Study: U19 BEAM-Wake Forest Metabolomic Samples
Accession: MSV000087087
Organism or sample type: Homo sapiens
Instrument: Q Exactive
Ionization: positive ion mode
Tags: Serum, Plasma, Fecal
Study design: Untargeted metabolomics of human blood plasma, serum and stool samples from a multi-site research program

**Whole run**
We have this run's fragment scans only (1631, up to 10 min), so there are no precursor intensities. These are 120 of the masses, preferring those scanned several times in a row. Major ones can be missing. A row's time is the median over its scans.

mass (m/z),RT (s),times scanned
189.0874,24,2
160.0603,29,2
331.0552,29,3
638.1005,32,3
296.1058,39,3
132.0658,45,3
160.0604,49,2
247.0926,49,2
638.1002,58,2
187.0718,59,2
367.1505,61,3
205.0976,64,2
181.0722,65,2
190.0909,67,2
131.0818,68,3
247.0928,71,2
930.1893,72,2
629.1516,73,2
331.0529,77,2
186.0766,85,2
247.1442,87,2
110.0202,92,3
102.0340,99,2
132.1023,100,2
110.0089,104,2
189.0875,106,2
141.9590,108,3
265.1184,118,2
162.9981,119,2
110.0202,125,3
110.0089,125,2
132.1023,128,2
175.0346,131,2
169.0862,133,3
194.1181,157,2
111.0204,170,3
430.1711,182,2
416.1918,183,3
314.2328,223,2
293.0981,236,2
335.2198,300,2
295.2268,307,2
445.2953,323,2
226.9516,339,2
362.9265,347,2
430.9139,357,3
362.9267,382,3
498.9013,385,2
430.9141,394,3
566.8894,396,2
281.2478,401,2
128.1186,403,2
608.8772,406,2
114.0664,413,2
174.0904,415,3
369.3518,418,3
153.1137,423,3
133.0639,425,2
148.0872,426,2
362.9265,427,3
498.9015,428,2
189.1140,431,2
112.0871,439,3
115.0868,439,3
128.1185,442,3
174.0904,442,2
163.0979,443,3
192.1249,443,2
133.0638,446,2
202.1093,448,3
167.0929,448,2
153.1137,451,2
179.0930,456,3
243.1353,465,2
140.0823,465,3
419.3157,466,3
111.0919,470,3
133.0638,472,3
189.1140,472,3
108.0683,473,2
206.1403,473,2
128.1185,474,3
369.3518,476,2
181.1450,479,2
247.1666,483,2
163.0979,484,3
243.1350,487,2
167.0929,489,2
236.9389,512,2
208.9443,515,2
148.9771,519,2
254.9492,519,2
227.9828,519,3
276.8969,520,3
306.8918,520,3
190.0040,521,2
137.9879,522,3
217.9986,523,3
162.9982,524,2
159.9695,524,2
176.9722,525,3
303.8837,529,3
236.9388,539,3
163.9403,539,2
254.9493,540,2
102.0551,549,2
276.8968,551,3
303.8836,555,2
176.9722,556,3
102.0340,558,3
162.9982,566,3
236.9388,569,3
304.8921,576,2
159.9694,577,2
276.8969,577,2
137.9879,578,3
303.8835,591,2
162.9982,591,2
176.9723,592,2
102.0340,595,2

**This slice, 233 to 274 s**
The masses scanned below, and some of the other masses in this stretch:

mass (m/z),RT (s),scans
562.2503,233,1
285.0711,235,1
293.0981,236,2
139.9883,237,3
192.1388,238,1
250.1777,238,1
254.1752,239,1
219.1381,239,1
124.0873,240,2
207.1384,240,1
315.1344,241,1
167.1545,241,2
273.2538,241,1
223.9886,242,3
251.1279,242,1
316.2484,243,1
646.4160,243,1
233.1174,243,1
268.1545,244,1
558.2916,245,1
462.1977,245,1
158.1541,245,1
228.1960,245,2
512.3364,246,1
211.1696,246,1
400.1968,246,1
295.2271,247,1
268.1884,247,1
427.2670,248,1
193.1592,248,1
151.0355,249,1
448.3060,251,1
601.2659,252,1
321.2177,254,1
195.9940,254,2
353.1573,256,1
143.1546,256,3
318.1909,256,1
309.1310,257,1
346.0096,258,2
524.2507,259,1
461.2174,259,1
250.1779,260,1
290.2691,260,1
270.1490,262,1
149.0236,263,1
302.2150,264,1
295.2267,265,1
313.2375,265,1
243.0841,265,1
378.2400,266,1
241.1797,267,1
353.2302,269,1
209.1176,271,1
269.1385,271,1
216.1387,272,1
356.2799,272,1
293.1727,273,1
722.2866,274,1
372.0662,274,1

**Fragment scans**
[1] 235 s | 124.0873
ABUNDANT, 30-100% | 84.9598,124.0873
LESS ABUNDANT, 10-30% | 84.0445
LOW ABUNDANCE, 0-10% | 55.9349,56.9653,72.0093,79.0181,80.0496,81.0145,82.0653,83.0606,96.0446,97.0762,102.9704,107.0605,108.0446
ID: Best ion formula, uncertain: C6H10N3+. The call may need more than this one scan.

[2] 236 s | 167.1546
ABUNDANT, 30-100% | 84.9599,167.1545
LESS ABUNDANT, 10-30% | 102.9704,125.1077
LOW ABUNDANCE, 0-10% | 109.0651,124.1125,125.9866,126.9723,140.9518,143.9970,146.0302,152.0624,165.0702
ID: Best ion formula, uncertain: C10H19N2+. The call may need more than this one scan.

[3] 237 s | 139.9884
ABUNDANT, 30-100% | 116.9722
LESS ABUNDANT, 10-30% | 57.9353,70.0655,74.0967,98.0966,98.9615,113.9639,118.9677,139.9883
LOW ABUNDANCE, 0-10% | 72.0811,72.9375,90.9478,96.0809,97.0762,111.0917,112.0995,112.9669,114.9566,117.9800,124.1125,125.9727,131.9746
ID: Likely inorganic or metal-containing ion. (p = 0.80)

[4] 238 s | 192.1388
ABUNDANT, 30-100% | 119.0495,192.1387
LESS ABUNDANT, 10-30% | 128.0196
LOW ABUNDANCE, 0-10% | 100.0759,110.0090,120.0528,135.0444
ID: Composition C12H18NO+; not identified further. (p = 1.00).
Peaks:
- 192.1387 = C12H18NO+ (precursor)
- 119.0495 = C8H7O+ loss of C4H11N
- 100.0759 = C5H10NO+ loss of C7H8

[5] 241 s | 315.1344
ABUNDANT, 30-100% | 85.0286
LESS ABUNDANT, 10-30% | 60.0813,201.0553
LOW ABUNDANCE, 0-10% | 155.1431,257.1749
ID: Composition C17H19N2O4+; not identified further. (p = 0.98).
Peaks:
- 201.0553 = C12H9O3+ loss of C5H10N2O
- 85.0286 = C4H5O2+
- 60.0813 = C3H10N+

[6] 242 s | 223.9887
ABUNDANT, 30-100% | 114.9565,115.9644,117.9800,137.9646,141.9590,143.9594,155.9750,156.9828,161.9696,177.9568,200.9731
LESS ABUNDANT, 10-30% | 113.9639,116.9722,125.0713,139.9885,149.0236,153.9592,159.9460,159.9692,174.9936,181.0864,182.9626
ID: Likely inorganic or metal-containing ion. (p = 0.65)

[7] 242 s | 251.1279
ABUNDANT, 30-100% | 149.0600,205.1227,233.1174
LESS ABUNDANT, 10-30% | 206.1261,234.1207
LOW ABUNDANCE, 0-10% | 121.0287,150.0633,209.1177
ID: Composition C14H19O4+; not identified further. (p = 1.00). Likely class: Organooxygen compounds.
Peaks:
- 233.1174 = C14H17O3+ loss of H2O
- 209.1177 = C12H17O3+ loss of C2H2O
- 205.1227 = C13H17O2+ loss of CH2O2
- 149.0600 = C9H9O2+ loss of C5H10O2
- 121.0287 = C7H5O2+ loss of C7H14O2

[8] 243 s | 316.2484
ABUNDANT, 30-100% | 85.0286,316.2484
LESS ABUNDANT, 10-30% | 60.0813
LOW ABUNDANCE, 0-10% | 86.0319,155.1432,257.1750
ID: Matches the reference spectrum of CAR 10:0: C17H33NO4, ion [M+H]+. The spectrum gives chain length, not branching or attachment site.
Peaks:
- 316.2484 = C17H34NO4+ (precursor)
- 257.1750 = C14H25O4+ loss of C3H9N
- 155.1432 = C10H19O+ loss of C7H15NO3
- 85.0286 = C4H5O2+
- 60.0813 = C3H10N+

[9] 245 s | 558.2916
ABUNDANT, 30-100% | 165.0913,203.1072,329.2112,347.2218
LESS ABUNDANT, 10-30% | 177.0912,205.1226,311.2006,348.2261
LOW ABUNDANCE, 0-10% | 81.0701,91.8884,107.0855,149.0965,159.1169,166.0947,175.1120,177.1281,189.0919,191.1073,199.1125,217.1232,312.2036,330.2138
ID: C27H44NO11+; most likely C27H40O11 as [M+NH4]+. No structure assigned. (p = 0.96).
Peaks:
- 347.2218 = C21H31O4+
- 329.2112 = C21H29O3+
- 217.1232 = C14H17O2+
- 205.1226 = C13H17O2+
- 203.1072 = C13H15O2+
- 199.1125 = C14H15O+
- 191.1073 = C12H15O2+
- 189.0919 = C12H13O2+
- 177.1281 = C12H17O+
- 177.0912 = C11H13O2+
- 175.1120 = C12H15O+
- 165.0913 = C10H13O2+
- 159.1169 = C12H15+
- 149.0965 = C10H13O+
- 107.0855 = C8H11+
- 81.0701 = C6H9+

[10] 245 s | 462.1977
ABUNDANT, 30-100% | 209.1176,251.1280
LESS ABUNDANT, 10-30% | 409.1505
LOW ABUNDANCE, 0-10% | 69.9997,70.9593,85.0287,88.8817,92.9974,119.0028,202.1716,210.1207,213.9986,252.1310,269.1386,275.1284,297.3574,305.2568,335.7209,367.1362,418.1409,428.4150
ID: C20H32NO11+; most likely C20H28O11 as [M+NH4]+. No structure assigned. (p = 0.95).
Peaks:
- 409.1505 = C20H25O9+ loss of 2 H2O + NH3
- 269.1386 = C14H21O5+ loss of C6H11NO6
- 251.1280 = C14H19O4+
- 209.1176 = C12H17O3+
- 85.0287 = C4H5O2+

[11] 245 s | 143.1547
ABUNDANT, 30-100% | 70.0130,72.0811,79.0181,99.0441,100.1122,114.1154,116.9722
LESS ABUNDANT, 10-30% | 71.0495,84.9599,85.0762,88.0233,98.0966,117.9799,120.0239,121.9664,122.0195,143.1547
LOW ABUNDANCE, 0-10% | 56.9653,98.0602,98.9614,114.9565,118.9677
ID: C8H19N2+; most likely C8H18N2 as [M+H]+. No structure assigned. Much of the strong signal is not assigned to this ion.

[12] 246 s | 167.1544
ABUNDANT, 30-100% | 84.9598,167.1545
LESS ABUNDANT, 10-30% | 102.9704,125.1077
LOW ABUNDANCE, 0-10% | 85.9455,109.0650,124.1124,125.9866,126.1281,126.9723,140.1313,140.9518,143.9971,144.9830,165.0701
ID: Best ion formula, uncertain: C10H19N2+. The call may need more than this one scan.

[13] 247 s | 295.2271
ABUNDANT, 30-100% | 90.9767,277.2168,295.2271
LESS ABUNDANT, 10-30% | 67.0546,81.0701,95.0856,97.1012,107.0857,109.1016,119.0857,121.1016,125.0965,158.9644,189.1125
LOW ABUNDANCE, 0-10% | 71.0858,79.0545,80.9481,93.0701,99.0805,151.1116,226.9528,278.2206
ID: C18H31O3+; most likely C18H30O3 as [M+H]+. No structure assigned. (p = 0.80).
Peaks:
- 295.2271 = C18H31O3+ (precursor)
- 277.2168 = C18H29O2+ loss of H2O
- 151.1116 = C10H15O+ loss of C8H16O2
- 125.0965 = C8H13O+ loss of C10H18O2
- 121.1016 = C9H13+ loss of C9H18O3
- 119.0857 = C9H11+ loss of C9H20O3
- 109.1016 = C8H13+ loss of C10H18O3
- 107.0857 = C8H11+ loss of C10H20O3
- 99.0805 = C6H11O+ loss of C12H20O2
- 97.1012 = C7H13+ loss of C11H18O3
- 95.0856 = C7H11+
- 93.0701 = C7H9+
- 81.0701 = C6H9+
- 79.0545 = C6H7+
- 71.0858 = C5H11+
- 67.0546 = C5H7+

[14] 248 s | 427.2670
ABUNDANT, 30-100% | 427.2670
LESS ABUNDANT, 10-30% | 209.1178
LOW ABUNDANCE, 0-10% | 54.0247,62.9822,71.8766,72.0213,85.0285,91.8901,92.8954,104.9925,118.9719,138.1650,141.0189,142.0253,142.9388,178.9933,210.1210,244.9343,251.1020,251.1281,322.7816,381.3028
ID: Composition C21H40NaO7+; not identified further. Another ion of the same compound would help confirm this.

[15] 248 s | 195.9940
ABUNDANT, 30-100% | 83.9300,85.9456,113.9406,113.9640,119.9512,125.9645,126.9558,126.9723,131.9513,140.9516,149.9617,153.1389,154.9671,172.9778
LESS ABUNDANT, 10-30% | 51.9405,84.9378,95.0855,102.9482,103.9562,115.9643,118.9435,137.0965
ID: Likely inorganic or metal-containing ion. (p = 0.80)

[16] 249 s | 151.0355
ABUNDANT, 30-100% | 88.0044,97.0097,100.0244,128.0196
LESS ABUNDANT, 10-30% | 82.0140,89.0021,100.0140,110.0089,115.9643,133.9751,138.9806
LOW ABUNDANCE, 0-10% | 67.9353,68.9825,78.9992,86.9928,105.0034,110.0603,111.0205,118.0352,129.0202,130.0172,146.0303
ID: Probably not a sample metabolite as such: magnesium adduct ion, MgC5H7N2O2+. A better scan would help confirm this. (p = 0.77)

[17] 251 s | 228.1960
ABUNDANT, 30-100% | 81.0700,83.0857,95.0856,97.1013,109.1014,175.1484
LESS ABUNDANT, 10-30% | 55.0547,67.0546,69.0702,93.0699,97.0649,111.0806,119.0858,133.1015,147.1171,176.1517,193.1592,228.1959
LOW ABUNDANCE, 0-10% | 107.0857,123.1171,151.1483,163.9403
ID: Composition C13H26NO2+; not identified further. (p = 1.00).
Peaks:
- 228.1959 = C13H26NO2+ (precursor)
- 193.1592 = C13H21O+ loss of H2O + NH3
- 175.1484 = C13H19+ loss of 2 H2O + NH3
- 151.1483 = C11H19+ loss of C2H7NO2
- 147.1171 = C11H15+
- 133.1015 = C10H13+
- 123.1171 = C9H15+ loss of C4H11NO2
- 119.0858 = C9H11+
- 111.0806 = C7H11O+ loss of C6H15NO
- 109.1014 = C8H13+ loss of C5H13NO2
- 107.0857 = C8H11+
- 97.1013 = C7H13+ loss of C6H13NO2
- 97.0649 = C6H9O+ loss of C7H17NO
- 95.0856 = C7H11+ loss of C6H15NO2
- 93.0699 = C7H9+
- 83.0857 = C6H11+ loss of C7H15NO2
- 81.0700 = C6H9+ loss of C7H17NO2
- 69.0702 = C5H9+ loss of C8H17NO2
- 67.0546 = C5H7+ loss of C8H19NO2
- 55.0547 = C4H7+ loss of C9H19NO2

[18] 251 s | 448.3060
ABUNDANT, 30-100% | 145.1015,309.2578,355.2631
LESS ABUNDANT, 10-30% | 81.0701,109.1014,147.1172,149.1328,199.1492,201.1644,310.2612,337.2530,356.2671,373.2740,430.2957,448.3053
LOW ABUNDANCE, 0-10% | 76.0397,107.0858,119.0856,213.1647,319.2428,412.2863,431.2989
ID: Composition C26H42NO5+; not identified further. (p = 1.00).
Peaks:
- 448.3053 = C26H42NO5+ (precursor)
- 430.2957 = C26H40NO4+ loss of H2O
- 412.2863 = C26H38NO3+ loss of 2 H2O
- 373.2740 = C24H37O3+ loss of C2H5NO2
- 355.2631 = C24H35O2+ loss of C2H7NO3
- 337.2530 = C24H33O+
- 319.2428 = C24H31+
- 309.2578 = C23H33+ loss of C3H9NO5
- 213.1647 = C16H21+
- 201.1644 = C15H21+
- 199.1492 = C15H19+
- 149.1328 = C11H17+
- 147.1172 = C11H15+
- 145.1015 = C11H13+
- 119.0856 = C9H11+
- 109.1014 = C8H13+
- 107.0858 = C8H11+
- 81.0701 = C6H9+
- 76.0397 = C2H6NO2+

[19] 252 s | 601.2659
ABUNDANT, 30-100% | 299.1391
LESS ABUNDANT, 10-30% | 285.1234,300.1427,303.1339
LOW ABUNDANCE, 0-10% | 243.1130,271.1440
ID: Composition C33H37N4O7+; not identified further. (p = 0.95).
Peaks:
- 303.1339 = C16H19N2O4+
- 299.1391 = C17H19N2O3+
- 285.1234 = C16H17N2O3+
- 271.1440 = C16H19N2O2+
- 243.1130 = C14H15N2O2+

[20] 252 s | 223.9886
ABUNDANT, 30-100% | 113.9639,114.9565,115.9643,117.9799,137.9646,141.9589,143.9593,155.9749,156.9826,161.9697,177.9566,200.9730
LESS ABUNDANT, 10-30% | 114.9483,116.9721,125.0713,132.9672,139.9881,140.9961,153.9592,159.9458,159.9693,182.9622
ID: Likely inorganic or metal-containing ion. (p = 0.80)

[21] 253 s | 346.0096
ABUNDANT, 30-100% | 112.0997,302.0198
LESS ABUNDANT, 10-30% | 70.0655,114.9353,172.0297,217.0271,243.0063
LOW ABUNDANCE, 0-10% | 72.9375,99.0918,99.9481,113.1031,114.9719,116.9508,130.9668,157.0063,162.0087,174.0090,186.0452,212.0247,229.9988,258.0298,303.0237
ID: Probably not a sample metabolite as such: iron adduct ion, FeC10H14N2O8+. A better scan would help confirm this. (p = 0.70)

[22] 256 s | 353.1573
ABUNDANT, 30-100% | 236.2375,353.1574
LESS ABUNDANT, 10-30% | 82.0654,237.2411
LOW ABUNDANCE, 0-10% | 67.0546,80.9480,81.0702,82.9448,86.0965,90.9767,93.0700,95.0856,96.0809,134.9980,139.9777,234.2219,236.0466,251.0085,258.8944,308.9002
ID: Best ion formula, uncertain: C16H26NaO7+. Another ion of the same compound would help confirm this.

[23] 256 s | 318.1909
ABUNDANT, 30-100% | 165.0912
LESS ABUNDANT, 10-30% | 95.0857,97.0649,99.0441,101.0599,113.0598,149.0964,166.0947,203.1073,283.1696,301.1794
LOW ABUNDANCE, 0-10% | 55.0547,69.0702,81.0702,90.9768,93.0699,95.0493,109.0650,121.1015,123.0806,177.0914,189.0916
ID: By mass alone: 123.0806 C8H11O+, 121.1015 C9H13+, 113.0598 C6H9O2+, 109.0650 C7H9O+, 101.0599 C5H9O2+, 99.0441 C5H7O2+, 97.0649 C6H9O+, 95.0857 C7H11+, 95.0493 C6H7O+, 93.0699 C7H9+, 81.0702 C6H9+, 69.0702 C5H9+, 55.0547 C4H7+. Formula candidates: C15H28NO6+ 0.39.

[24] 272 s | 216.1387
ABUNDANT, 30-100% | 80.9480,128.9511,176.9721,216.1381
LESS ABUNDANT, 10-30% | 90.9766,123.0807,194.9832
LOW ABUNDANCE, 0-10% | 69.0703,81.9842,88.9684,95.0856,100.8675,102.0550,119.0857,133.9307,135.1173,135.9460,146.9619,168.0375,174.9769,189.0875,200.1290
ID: By mass alone: 135.1173 C10H15+, 123.0807 C8H11O+, 95.0856 C7H11+, 69.0703 C5H9+.

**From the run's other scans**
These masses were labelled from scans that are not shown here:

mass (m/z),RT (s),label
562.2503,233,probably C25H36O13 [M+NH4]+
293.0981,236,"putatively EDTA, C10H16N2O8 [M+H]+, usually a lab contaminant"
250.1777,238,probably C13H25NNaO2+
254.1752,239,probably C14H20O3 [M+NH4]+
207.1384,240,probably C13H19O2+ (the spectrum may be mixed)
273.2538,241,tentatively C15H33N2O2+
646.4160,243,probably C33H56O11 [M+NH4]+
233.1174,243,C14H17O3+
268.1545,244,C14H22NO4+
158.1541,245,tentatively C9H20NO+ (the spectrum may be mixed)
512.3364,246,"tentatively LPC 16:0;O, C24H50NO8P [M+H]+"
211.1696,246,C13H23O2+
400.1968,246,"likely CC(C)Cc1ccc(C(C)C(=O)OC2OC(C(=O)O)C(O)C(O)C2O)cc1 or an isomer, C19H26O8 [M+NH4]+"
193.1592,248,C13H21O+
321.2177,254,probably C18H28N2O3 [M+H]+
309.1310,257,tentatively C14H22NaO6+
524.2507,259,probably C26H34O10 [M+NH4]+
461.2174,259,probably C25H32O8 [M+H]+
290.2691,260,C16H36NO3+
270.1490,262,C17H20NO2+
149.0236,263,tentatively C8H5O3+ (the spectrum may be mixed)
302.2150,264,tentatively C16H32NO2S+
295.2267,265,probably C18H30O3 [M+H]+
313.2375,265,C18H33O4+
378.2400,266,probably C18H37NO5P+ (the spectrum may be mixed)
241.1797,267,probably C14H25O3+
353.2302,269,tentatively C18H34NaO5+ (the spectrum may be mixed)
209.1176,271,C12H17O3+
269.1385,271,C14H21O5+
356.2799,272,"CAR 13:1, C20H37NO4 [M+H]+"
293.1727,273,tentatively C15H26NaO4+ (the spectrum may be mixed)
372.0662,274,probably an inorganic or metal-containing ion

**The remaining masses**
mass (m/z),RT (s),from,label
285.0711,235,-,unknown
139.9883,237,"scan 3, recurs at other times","probably an inorganic or metal-containing ion (perhaps background, or a peak's tail)"
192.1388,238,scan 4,C12H18NO+
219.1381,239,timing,probably [M+H-H2O]+ of the molecule that gives 254.1752 (C14H20O3)
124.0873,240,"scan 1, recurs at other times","tentatively C6H10N3+ (perhaps background, or a peak's tail)"
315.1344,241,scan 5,C17H19N2O4+
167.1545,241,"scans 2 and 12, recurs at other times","tentatively C10H19N2+ (perhaps background, or a peak's tail)"
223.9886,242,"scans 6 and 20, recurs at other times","probably an inorganic or metal-containing ion (perhaps background, or a peak's tail)"
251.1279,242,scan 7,C14H19O4+
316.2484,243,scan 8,"putatively CAR 10:0, C17H33NO4 [M+H]+"
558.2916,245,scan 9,probably C27H40O11 [M+NH4]+
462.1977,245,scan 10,probably C20H28O11 [M+NH4]+
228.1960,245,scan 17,C13H26NO2+
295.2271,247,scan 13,probably C18H30O3 [M+H]+
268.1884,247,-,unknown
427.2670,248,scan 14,probably C21H40NaO7+
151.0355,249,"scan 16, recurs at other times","probably a magnesium adduct ion (perhaps background, or a peak's tail)"
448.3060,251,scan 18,C26H42NO5+
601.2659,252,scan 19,C33H37N4O7+
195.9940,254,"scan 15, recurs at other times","probably an inorganic or metal-containing ion (perhaps background, or a peak's tail)"
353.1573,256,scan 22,tentatively C16H26NaO7+
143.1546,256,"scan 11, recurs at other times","probably C8H18N2 [M+H]+ (the spectrum may be mixed) (perhaps background, or a peak's tail)"
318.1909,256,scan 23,unknown
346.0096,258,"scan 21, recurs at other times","probably an iron adduct ion (perhaps background, or a peak's tail)"
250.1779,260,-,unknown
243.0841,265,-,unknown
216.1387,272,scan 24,unknown
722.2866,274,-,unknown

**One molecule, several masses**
- At 239 s, 2 masses probably come from one molecule, C14H20O3: 254.1752 [M+NH4]+ and 219.1381 [M+H-H2O]+.